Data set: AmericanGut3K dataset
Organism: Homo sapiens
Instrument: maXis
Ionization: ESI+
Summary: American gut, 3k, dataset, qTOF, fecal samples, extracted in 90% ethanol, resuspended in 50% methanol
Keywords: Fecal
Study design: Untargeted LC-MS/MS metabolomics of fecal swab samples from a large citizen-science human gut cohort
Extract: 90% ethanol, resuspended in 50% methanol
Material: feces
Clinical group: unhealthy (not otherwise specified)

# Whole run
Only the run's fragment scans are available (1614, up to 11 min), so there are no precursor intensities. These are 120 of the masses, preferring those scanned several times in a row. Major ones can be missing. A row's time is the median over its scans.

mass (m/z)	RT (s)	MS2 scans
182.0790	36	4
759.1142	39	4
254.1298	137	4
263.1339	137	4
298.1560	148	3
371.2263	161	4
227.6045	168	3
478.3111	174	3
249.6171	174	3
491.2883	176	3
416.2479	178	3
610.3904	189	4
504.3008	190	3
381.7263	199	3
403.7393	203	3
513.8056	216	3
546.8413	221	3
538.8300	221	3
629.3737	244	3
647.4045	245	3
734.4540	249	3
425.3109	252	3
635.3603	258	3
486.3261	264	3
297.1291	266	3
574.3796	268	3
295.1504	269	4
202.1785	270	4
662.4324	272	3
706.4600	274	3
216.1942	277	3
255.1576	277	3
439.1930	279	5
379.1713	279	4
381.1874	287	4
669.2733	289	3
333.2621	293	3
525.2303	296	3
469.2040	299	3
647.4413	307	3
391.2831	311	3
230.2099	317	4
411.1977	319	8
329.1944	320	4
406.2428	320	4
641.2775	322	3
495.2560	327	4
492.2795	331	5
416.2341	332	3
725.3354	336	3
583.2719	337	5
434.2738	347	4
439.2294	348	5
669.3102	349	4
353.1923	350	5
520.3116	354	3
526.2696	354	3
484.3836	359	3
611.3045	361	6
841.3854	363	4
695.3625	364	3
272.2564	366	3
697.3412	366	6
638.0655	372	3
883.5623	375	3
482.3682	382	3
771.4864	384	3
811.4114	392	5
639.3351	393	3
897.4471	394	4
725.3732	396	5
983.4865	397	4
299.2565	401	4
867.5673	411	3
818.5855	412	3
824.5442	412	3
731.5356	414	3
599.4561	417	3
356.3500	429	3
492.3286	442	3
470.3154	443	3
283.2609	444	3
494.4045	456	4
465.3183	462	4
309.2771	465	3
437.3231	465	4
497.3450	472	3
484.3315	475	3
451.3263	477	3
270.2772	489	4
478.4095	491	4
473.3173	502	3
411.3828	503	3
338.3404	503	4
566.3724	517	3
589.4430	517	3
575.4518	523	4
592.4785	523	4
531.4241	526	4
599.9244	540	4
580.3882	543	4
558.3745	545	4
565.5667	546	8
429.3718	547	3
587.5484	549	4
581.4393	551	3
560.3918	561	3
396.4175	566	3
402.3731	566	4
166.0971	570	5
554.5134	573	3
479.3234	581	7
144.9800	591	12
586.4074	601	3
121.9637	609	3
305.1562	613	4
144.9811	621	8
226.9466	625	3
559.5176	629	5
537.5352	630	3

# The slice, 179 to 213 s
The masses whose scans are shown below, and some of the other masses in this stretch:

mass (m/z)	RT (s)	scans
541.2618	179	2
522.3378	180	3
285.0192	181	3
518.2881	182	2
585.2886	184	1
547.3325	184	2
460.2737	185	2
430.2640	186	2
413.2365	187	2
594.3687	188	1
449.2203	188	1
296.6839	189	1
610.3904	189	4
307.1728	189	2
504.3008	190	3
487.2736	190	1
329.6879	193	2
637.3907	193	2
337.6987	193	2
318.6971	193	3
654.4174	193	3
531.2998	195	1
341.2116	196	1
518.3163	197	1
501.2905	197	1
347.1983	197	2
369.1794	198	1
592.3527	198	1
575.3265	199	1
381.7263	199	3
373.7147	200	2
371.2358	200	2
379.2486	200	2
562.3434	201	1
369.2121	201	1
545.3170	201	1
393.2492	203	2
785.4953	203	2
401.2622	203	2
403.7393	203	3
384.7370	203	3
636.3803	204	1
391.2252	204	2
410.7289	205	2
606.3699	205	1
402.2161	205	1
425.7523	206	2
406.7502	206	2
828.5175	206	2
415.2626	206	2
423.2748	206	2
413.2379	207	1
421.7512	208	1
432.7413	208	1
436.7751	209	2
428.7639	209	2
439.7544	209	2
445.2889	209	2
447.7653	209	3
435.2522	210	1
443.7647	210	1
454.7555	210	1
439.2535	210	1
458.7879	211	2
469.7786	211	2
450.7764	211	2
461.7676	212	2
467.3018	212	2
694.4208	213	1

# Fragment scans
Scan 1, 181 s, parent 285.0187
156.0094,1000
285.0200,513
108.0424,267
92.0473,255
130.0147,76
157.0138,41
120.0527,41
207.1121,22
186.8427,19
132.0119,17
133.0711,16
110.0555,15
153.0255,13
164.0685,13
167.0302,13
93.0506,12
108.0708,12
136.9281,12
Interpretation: Neutral formula C10H9ClN4O2S ([M+H]+); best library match Sulfachloropyridazine, SMILES Nc1ccc(S(=O)(=O)Nc2ccc(Cl)nn2)cc1. Belongs to Benzene and substituted derivatives.
Peak assignments:
- 108.0424: C4H4N4+•
- 156.0094: C4H4N4OS+•
- 285.0200: C10H10ClN4O2S+ (precursor)

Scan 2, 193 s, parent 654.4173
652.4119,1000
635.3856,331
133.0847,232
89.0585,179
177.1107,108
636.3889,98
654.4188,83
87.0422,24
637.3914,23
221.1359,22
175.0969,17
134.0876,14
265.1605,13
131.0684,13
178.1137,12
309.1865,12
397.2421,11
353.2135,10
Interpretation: Likely HO-PEG14-OH, OCCOCCOCCOCCOCCOCCOCCOCCOCCOCCOCCOCCOCCOCCO (C28H58O15, [M+NH4]+). The selected precursor is its M+2 isotope peak. (p = 0.72)

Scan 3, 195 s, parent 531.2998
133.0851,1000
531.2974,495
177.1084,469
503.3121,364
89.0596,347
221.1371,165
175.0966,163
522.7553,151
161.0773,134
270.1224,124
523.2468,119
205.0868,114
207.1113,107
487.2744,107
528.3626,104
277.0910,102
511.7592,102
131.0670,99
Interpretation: Best ion formula, uncertain: C23H47O13+. (p = 0.54).
Peak assignments:
- 89.0596: C4H9O2+
- 175.0966: C8H15O4+
- 205.0868: C12H13O3+
- 221.1371: C10H21O5+
- 277.0910: C11H17O8+
- 487.2744: C21H43O12+ loss of C2H4O
- 531.2974: C23H47O13+ (precursor)
Candidates for C23H46O13 [M+H]+, with the chance of each:
- 0.37 O=C(O)CCOCCOCCOCCOCCOCCOCCOCCOCCOCCOCCO
- 0.04 COC(=O)COCCOCCOCCOCCOCCOCCOCCOCCOCCOCCO
- 0.59 something else

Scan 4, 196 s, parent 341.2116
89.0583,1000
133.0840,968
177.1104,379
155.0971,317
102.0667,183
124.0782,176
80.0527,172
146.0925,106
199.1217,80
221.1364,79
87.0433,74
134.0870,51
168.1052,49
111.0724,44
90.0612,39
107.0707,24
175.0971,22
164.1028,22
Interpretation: Best ion formula, uncertain: C22H29O3+. Possibly formed in the source. Some main peaks are unassigned, so the spectrum may be mixed.

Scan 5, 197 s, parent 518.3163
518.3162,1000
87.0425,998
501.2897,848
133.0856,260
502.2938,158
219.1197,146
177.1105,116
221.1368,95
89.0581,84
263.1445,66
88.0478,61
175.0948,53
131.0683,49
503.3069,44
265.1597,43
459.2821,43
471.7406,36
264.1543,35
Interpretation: Best ion formula, uncertain: C22H48NO12+. A better scan would help confirm this.

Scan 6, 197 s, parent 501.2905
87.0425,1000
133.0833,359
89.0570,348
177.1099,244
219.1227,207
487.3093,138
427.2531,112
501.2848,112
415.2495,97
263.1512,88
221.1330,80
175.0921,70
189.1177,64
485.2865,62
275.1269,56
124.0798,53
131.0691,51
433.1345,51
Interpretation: Best ion formula, uncertain: C22H45O12+. A better scan would help confirm this. Some main peaks are unassigned, so the spectrum may be mixed.

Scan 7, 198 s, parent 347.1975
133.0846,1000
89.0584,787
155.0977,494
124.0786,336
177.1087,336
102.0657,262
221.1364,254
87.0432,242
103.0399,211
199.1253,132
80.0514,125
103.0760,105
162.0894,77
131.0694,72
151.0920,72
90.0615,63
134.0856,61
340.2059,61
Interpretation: Reads as magnesium adduct ion (MgC18H31N2OS+). (p = 0.64)

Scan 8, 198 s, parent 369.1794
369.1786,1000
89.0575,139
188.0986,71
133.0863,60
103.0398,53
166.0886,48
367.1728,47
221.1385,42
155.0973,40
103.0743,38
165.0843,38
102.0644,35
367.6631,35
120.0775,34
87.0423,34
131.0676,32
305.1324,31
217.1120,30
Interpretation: Best ion formula, uncertain: C21H25N2O4+. A better scan would help confirm this.

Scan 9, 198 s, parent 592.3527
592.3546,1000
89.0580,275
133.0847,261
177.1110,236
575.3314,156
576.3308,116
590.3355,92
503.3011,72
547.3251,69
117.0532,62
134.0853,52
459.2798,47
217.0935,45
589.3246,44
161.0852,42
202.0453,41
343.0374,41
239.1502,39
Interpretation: Best ion formula, uncertain: C25H54NO14+. A better scan would help confirm this.

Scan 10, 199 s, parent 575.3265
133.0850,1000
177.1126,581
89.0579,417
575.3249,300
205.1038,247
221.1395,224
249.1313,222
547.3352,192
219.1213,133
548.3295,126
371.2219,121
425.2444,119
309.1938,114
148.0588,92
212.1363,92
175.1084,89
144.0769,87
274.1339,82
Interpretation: The ion is C25H51O14+. A better scan would help confirm this. (p = 0.91).
Peak assignments:
- 219.1213: C10H19O5+
- 249.1313: C11H21O6+
- 575.3249: C25H51O14+ (precursor)
Candidates for C25H50O14 [M+H]+, with the chance of each:
- 0.06 O=C(O)CCOCCOCCOCCOCCOCCOCCOCCOCCOCCOCCOCCO
- 0.05 O=C(O)CCC(O)COCCOCCOCCOCCOCCOCCOCCOCCOCCOCCO
- 0.05 COC(=O)COCCOCCOCCOCCOCCOCCOCCOCCOCCOCCOCCO
- 0.84 something else

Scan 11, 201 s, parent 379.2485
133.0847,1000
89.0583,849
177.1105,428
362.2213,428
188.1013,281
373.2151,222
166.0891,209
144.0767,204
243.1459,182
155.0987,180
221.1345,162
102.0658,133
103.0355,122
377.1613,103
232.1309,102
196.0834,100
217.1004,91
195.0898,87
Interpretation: Best ion formula, uncertain: C22H35O5+. A better scan would help confirm this.

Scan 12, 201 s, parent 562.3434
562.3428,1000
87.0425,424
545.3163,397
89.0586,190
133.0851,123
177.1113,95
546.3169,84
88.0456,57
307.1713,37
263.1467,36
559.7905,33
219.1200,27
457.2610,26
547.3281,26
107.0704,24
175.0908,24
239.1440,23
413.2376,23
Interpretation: Ion C24H52NO13+, likely [M+NH4]+ of C24H48O13; structure open. (p = 0.95). Likely class: Organooxygen compounds.
Peak assignments:
- 89.0586: C4H9O2+
- 107.0704: C4H11O3+
- 239.1440: C17H19O+
- 263.1467: C12H23O6+
- 413.2376: C18H37O10+ loss of C6H15NO3
- 457.2610: C20H41O11+ loss of C4H11NO2
- 545.3163: C24H49O13+ loss of NH3
- 562.3428: C24H52NO13+ (precursor)
Candidates for C24H48O13 [M+NH4]+, with the chance of each:
- 0.21 CC(=O)OCCOCCOCCOCCOCCOCCOCCOCCOCCOCCOCCO (in silico)
- 0.79 something else

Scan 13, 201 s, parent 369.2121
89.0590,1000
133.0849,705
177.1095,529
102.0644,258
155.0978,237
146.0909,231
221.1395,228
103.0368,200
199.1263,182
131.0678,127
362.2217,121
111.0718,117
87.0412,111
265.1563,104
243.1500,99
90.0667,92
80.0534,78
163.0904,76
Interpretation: Reads as magnesium adduct ion (MgC15H36NO5Cl+). (p = 0.52)

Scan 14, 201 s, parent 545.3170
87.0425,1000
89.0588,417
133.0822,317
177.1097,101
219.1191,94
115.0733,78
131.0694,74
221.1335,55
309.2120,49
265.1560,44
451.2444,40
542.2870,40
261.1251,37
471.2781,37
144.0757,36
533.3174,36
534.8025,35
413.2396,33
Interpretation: Elutes with scan 12, and together they fit one molecule, C24H48O13, as [M+NH4]+ there and [M+H]+ here. The ion is then C24H49O13+.

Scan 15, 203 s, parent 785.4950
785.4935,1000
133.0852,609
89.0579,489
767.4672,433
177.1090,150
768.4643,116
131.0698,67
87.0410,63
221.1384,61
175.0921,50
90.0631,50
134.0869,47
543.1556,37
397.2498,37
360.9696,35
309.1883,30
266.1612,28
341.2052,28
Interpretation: Best ion formula, uncertain: C34H74NO18+. The selected precursor is its M+1 isotope peak.

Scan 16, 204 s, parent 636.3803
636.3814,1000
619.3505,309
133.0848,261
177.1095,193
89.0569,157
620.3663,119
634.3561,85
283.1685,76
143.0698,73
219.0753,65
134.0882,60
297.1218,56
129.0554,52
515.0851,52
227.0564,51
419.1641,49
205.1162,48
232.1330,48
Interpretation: Best ion formula, uncertain: C27H58NO15+. A better scan would help confirm this.

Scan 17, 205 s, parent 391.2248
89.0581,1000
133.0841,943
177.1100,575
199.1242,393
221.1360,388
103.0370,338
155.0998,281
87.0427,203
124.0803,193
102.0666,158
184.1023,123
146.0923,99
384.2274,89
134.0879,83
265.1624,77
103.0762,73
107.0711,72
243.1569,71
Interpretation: Reads as magnesium adduct ion (MgC14H36N2O7Na+). (p = 0.58)

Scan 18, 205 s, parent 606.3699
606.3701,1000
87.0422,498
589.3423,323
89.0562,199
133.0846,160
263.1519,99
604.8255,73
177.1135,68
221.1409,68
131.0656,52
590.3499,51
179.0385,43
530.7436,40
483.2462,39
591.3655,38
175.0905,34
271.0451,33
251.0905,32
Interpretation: Best ion formula, uncertain: C26H56NO14+. A better scan would help confirm this.

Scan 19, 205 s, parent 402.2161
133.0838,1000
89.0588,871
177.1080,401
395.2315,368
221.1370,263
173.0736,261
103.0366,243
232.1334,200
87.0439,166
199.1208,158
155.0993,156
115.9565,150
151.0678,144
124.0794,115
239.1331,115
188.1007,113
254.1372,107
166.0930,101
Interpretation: Reads as magnesium adduct ion (MgC12H34N4O9+). (p = 0.68)

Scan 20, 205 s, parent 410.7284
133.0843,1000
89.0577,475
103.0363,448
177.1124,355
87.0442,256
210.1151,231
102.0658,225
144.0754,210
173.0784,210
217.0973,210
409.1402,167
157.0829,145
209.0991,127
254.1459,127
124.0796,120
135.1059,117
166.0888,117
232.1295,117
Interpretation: By mass alone: 87.0442 C4H7O2+.

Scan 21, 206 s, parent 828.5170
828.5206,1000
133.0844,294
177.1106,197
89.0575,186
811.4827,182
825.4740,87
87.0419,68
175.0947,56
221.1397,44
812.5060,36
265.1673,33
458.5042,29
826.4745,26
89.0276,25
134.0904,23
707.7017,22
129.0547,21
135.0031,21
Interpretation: Best ion formula, uncertain: C36H78NO19+.

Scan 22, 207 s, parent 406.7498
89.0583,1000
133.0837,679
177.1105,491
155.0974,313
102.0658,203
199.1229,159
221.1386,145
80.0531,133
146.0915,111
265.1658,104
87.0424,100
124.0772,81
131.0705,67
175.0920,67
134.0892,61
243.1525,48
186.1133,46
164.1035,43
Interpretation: By mass alone: 146.0915 C5H12N3O2+, 131.0705 C6H11O3+.

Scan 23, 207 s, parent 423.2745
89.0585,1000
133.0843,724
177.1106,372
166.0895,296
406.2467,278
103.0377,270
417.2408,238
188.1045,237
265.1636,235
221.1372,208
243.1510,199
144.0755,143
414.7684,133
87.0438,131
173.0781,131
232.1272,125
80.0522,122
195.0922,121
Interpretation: Losses from the precursor: NH3 to 406.2467. By mass alone: 144.0755 C5H10N3O2+, 89.0585 C4H9O2+, 87.0438 C4H7O2+. Possible markers: 89.0585 (polyethylene glycol unit).

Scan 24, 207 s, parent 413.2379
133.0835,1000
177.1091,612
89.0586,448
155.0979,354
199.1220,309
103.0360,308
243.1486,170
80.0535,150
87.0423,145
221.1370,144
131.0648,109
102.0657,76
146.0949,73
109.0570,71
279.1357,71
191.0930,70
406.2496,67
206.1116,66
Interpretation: Reads as magnesium adduct ion (MgC15H39N3O6S+). (p = 0.61)

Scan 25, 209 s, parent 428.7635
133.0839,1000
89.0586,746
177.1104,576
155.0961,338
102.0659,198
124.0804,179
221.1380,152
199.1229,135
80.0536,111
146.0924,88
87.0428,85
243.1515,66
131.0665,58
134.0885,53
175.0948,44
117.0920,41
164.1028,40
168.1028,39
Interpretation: By mass alone: 89.0586 C4H9O2+, 87.0428 C4H7O2+. Possible markers: 89.0586 (polyethylene glycol unit).

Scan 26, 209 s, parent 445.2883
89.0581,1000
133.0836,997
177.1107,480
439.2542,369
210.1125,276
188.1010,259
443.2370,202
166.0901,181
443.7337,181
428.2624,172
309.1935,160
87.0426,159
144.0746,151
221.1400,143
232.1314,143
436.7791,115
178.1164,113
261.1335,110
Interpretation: Losses from the precursor: NH3 to 428.2624.

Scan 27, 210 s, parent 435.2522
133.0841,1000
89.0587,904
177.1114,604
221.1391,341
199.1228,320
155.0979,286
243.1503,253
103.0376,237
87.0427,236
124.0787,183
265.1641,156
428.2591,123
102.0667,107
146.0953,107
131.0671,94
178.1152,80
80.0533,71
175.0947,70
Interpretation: By mass alone: 146.0953 C10H12N+, 89.0587 C4H9O2+. Possible markers: 89.0587 (polyethylene glycol unit).

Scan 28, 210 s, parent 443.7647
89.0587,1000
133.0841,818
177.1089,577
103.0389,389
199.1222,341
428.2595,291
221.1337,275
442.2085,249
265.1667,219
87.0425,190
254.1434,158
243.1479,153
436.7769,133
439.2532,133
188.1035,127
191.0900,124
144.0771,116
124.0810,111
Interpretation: By mass alone: 103.0389 C4H7O3+, 89.0587 C4H9O2+. Possible markers: 89.0587 (polyethylene glycol unit).

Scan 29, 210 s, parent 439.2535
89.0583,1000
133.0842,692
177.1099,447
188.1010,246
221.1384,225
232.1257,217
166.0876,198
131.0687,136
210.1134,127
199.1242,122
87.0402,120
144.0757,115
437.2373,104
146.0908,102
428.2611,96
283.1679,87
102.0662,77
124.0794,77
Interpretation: Best ion formula, uncertain: C20H39O10+. A better scan would help confirm this. Some main peaks are unassigned, so the spectrum may be mixed.

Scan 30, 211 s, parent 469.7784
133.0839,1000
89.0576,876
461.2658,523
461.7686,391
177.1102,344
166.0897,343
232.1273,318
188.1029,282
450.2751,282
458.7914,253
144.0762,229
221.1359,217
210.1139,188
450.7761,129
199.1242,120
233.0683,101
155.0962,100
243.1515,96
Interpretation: By mass alone: 144.0762 C5H10N3O2+.

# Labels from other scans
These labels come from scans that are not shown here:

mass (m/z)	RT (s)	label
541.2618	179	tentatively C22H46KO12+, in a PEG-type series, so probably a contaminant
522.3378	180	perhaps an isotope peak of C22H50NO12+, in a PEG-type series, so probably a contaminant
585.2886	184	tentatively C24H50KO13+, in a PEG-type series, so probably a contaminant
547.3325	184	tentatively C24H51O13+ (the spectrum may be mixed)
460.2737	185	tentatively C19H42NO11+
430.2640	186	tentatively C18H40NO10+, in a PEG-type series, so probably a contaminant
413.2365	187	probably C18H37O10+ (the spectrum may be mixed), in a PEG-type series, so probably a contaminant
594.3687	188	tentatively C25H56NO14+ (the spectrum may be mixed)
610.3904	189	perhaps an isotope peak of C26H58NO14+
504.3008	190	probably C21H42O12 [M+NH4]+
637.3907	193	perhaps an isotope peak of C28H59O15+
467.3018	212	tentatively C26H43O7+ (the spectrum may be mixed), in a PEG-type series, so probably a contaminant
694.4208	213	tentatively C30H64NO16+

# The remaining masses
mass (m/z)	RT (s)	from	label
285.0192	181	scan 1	putatively Sulfachloropyridazine, C10H9ClN4O2S [M+H]+, often an added standard
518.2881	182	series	probably an ethoxylated polymer, in a series 44.026 Da apart in neutral mass
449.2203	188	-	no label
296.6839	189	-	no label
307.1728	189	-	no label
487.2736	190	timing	probably [M+H]+ of the molecule that gives 504.3008 (C21H42O12)
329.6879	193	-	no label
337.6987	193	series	probably an ethoxylated polymer, in a series 44.026 Da apart in neutral mass
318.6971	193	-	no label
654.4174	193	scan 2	perhaps an isotope peak of C28H62NO15+
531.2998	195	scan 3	tentatively C23H47O13+, in a PEG-type series, so probably a contaminant
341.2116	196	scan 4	tentatively C22H29O3+ (the spectrum may be mixed)
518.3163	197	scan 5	tentatively C22H48NO12+, in a PEG-type series, so probably a contaminant
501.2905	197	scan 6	tentatively C22H45O12+ (the spectrum may be mixed), in a PEG-type series, so probably a contaminant
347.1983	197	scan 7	probably a magnesium adduct ion, in a PEG-type series, so probably a contaminant
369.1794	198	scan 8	tentatively C21H25N2O4+
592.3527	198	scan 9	tentatively C25H54NO14+
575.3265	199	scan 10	probably C25H51O14+, in a PEG-type series, so probably a contaminant
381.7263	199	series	probably an ethoxylated polymer, in a series 44.026 Da apart in neutral mass
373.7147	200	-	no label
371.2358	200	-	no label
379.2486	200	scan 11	tentatively C22H35O5+, in a PEG-type series, so probably a contaminant
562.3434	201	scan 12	probably C24H48O13 [M+NH4]+, in a PEG-type series, so probably a contaminant
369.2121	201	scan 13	probably a magnesium adduct ion, in a PEG-type series, so probably a contaminant
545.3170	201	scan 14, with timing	probably [M+H]+ of the molecule that gives 562.3434 (C24H48O13), in a PEG-type series, so probably a contaminant
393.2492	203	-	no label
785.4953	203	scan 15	perhaps an isotope peak of C34H74NO18+
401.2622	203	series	probably an ethoxylated polymer, in a series 44.026 Da apart in neutral mass
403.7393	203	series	probably an ethoxylated polymer, in a series 44.026 Da apart in neutral mass
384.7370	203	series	probably an ethoxylated polymer, in a series 44.026 Da apart in neutral mass
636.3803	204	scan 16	tentatively C27H58NO15+
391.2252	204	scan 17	probably a magnesium adduct ion, in a PEG-type series, so probably a contaminant
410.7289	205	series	probably an ethoxylated polymer, in a series 44.026 Da apart in neutral mass
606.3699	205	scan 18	tentatively C26H56NO14+, in a PEG-type series, so probably a contaminant
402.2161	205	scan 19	probably a magnesium adduct ion
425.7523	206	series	probably an ethoxylated polymer, in a series 44.026 Da apart in neutral mass
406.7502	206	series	probably an ethoxylated polymer, in a series 44.026 Da apart in neutral mass
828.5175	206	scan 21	tentatively C36H78NO19+
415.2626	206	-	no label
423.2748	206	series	probably an ethoxylated polymer, in a series 44.026 Da apart in neutral mass
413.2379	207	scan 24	probably a magnesium adduct ion, in a PEG-type series, so probably a contaminant
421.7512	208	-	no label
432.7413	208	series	probably an ethoxylated polymer, in a series 44.026 Da apart in neutral mass
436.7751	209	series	probably an ethoxylated polymer, in a series 44.026 Da apart in neutral mass
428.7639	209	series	probably an ethoxylated polymer, in a series 44.026 Da apart in neutral mass
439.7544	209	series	probably an ethoxylated polymer, in a series 44.026 Da apart in neutral mass
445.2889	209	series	probably an ethoxylated polymer, in a series 44.026 Da apart in neutral mass
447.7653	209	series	probably an ethoxylated polymer, in a series 44.026 Da apart in neutral mass
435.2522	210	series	probably an ethoxylated polymer, in a series 44.026 Da apart in neutral mass
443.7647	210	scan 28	no label
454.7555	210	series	probably an ethoxylated polymer, in a series 44.026 Da apart in neutral mass
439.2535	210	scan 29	tentatively C20H39O10+ (the spectrum may be mixed)
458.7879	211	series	probably an ethoxylated polymer, in a series 44.026 Da apart in neutral mass
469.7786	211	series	probably an ethoxylated polymer, in a series 44.026 Da apart in neutral mass
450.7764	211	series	probably an ethoxylated polymer, in a series 44.026 Da apart in neutral mass
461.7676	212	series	probably an ethoxylated polymer, in a series 44.026 Da apart in neutral mass

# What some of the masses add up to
- At 190 s, 2 masses probably come from one molecule, C21H42O12: 504.3008 [M+NH4]+ and 487.2736 [M+H]+.
- At 201 s, 2 masses probably come from one molecule, C24H48O13, in a PEG-type series, so probably a contaminant: 562.3434 [M+NH4]+ and 545.3170 [M+H]+.